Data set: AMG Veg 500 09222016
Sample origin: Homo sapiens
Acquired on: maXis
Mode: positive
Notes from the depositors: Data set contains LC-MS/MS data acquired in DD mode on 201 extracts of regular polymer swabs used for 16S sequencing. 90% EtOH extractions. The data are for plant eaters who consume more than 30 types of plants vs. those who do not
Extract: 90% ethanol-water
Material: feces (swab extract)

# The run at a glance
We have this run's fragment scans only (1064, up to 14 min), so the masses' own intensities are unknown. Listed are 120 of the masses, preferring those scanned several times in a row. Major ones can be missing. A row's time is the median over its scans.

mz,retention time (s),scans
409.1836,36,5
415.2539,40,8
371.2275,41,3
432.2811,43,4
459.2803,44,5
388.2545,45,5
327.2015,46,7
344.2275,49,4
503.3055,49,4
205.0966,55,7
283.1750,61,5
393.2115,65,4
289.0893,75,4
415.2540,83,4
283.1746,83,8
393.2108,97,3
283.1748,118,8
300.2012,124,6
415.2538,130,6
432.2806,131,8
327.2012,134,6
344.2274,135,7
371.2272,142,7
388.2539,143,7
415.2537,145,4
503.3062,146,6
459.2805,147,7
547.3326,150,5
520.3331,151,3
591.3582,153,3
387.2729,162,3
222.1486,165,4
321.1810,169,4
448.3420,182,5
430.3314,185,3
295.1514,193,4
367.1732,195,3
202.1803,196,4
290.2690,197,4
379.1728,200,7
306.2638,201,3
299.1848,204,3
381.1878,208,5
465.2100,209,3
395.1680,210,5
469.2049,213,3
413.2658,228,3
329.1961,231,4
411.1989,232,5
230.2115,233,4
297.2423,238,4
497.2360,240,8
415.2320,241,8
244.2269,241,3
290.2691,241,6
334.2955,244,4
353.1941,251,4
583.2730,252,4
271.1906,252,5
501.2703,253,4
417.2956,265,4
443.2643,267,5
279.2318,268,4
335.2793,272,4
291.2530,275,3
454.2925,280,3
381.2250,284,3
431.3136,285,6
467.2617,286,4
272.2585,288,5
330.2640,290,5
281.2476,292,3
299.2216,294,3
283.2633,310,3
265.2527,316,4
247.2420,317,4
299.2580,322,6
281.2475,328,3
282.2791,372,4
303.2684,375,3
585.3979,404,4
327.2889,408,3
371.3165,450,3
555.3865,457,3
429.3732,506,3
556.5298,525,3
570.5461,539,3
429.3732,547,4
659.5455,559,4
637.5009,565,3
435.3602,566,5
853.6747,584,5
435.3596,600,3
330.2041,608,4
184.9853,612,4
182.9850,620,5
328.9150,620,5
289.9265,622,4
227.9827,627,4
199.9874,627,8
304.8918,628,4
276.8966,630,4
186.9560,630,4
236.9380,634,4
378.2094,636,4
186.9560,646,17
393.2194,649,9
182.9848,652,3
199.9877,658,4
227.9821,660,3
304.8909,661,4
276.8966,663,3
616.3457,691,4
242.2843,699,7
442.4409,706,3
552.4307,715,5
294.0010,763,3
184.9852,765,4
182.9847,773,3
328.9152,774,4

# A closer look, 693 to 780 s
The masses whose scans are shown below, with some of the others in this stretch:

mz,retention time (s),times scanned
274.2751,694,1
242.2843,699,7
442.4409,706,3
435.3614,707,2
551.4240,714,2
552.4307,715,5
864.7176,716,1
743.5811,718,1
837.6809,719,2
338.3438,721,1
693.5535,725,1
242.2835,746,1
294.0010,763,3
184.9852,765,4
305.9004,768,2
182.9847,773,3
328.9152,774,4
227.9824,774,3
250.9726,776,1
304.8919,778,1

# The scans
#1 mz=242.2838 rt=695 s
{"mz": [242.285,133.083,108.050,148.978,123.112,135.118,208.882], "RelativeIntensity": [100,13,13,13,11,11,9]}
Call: Tentative composition C16H36N+.

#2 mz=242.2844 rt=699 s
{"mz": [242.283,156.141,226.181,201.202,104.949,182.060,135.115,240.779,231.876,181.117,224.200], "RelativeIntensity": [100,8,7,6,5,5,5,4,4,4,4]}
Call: Tentative composition C16H36N+.

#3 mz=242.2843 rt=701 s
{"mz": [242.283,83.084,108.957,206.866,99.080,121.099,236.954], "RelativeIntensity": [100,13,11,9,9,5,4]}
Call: Tentative composition C16H36N+.

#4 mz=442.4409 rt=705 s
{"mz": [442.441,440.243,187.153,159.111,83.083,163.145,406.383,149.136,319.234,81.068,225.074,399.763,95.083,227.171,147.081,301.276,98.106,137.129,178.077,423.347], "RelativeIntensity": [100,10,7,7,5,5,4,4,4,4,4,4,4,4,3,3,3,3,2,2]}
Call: Tentative composition C31H56N+. This scan alone may not settle the call.

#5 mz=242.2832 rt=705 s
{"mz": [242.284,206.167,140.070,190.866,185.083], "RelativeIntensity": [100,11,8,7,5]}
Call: Tentative composition C16H36N+.

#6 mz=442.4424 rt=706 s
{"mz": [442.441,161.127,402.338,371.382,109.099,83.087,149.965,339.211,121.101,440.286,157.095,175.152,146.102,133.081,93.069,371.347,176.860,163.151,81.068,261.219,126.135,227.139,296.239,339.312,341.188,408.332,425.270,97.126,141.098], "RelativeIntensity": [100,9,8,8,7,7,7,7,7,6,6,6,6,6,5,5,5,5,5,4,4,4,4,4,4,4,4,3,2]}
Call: Tentative composition C31H56N+. This scan alone may not settle the call.

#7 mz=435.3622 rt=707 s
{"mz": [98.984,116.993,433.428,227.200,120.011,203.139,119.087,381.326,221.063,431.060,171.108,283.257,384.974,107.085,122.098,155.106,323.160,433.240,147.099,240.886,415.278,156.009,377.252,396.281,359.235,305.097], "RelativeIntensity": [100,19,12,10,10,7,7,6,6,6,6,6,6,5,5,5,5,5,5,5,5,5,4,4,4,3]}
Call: Small ions: 155.106 C9H15O2+, 107.085 C8H11+.

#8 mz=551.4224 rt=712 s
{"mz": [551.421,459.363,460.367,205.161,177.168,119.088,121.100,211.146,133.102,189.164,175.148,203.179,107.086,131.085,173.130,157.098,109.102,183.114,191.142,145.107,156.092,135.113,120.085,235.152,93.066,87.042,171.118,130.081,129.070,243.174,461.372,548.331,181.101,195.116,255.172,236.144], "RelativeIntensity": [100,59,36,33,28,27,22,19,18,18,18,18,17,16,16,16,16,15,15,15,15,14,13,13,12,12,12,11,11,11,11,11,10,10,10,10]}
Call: Small ions: 145.107 C5H13N4O+, 131.085 C10H11+, 129.070 C10H9+, 107.086 C8H11+.

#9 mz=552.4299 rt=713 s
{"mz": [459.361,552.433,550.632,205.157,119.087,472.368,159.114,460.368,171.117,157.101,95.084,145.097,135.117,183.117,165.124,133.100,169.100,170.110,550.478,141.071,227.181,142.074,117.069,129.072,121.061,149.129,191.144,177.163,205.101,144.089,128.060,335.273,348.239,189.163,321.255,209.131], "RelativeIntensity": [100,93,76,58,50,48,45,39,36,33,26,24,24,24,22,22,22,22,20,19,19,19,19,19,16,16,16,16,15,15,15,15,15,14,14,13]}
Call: Small ions: 169.100 C13H13+, 157.101 C12H13+, 135.117 C10H15+, 133.100 C10H13+, 117.069 C9H9+.

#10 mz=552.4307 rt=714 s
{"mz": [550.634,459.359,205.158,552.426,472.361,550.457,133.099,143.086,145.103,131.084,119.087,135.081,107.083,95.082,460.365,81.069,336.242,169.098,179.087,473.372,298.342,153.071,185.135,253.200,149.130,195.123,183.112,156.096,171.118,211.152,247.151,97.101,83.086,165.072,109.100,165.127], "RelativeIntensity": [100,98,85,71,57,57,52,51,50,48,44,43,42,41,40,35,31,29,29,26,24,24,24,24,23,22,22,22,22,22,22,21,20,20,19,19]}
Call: Small ions: 165.127 C11H17O+, 143.086 C11H11+, 131.084 C10H11+, 109.100 C8H13+, 97.101 C7H13+, 83.086 C6H11+, 81.069 C6H9+.

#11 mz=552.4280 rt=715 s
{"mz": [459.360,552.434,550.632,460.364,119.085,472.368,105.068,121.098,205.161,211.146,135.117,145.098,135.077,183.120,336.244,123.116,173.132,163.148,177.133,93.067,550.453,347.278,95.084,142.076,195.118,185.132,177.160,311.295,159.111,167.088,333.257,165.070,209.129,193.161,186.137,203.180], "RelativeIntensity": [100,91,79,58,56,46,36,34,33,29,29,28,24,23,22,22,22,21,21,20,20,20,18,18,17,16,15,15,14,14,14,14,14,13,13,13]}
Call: Small ions: 173.132 C13H17+, 163.148 C12H19+, 135.117 C10H15+, 123.116 C9H15+, 119.085 C9H11+, 95.084 C7H11+.

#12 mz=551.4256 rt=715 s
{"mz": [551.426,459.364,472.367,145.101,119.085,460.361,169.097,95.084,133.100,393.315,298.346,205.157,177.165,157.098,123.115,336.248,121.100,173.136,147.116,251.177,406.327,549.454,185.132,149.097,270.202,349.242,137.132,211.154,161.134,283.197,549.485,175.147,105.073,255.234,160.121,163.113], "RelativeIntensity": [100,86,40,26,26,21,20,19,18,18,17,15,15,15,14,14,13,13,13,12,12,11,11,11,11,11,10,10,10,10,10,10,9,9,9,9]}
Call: Precursor loses C3H9NO2 to 460.361. Small ions: 169.097 C8H13N2O2+, 147.116 C11H15+, 145.101 C11H13+, 137.132 C10H17+, 133.100 C10H13+, 121.100 C9H13+, 119.085 C9H11+.

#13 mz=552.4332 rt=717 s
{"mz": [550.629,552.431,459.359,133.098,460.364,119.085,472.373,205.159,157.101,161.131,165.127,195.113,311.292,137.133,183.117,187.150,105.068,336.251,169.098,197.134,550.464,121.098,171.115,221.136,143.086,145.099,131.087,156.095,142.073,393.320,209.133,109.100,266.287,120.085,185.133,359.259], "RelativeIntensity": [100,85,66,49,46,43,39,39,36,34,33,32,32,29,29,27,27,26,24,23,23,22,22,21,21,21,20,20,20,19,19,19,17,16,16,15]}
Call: Small ions: 165.127 C11H17O+, 161.131 C12H17+, 157.101 C12H13+, 137.133 C10H17+, 119.085 C9H11+.

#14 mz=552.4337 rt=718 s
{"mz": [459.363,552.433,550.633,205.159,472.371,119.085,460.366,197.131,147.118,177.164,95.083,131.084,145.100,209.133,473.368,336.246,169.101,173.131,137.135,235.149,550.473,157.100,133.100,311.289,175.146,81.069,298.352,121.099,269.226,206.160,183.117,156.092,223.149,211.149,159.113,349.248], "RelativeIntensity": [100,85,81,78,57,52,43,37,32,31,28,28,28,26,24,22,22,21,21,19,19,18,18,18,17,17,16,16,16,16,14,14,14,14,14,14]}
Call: Small ions: 169.101 C13H13+, 157.100 C12H13+, 145.100 C11H13+, 133.100 C10H13+, 119.085 C9H11+, 81.069 C6H9+.

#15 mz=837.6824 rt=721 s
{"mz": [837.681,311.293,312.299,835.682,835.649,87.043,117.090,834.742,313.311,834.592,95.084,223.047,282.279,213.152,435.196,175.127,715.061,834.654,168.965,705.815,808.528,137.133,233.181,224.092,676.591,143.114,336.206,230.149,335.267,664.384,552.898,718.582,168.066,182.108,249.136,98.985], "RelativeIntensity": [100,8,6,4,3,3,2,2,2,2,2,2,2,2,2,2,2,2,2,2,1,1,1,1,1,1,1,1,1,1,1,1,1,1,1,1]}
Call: Small ions: 117.090 C6H13O2+, 87.043 C4H7O2+.

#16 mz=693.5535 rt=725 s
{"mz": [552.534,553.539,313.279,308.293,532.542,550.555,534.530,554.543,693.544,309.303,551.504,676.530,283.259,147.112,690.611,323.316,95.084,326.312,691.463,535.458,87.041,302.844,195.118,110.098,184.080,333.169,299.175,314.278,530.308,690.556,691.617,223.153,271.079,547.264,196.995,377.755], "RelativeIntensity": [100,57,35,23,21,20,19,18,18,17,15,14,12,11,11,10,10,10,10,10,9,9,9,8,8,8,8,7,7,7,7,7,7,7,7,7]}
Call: Tentative composition C37H78N2O7P+.
Annotated peaks:
693.544 = precursor
552.534 = C35H70NO3+
550.555 = C36H72NO2+
535.458 = C29H64N2O4P+
532.542 = C36H70NO+
308.293 = C20H38NO+
196.995 = C3H6N2O6P+
147.112 = C6H15N2O2+
95.084 = C7H11+

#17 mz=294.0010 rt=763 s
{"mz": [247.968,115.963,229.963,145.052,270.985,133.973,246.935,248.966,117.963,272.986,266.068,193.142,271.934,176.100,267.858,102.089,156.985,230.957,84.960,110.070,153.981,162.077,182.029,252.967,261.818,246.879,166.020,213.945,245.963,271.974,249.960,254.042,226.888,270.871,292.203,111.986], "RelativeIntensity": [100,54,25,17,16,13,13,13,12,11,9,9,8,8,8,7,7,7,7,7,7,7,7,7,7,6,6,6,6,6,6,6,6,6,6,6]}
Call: Reads as inorganic or metal-containing ion.

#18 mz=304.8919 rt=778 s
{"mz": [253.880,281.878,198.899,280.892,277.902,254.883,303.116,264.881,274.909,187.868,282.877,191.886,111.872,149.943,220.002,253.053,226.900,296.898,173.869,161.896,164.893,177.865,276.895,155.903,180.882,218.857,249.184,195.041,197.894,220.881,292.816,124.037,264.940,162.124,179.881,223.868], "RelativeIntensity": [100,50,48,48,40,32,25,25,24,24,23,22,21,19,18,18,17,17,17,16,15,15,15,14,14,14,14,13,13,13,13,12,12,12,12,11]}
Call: Reads as inorganic or metal-containing ion.

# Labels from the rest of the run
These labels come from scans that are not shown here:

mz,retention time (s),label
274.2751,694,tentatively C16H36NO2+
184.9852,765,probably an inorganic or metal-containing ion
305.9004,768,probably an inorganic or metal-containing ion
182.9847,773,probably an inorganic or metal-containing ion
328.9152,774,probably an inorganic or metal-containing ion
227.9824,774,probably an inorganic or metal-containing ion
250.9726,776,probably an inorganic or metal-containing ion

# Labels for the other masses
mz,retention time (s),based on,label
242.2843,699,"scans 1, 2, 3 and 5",tentatively C16H36N+
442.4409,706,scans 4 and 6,tentatively C31H56N+
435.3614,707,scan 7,unknown
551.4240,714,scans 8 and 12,unknown
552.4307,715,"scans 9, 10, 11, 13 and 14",unknown
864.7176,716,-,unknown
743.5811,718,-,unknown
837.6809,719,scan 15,unknown
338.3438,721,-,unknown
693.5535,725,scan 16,tentatively C37H78N2O7P+
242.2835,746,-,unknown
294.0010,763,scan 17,probably an inorganic or metal-containing ion
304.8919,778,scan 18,probably an inorganic or metal-containing ion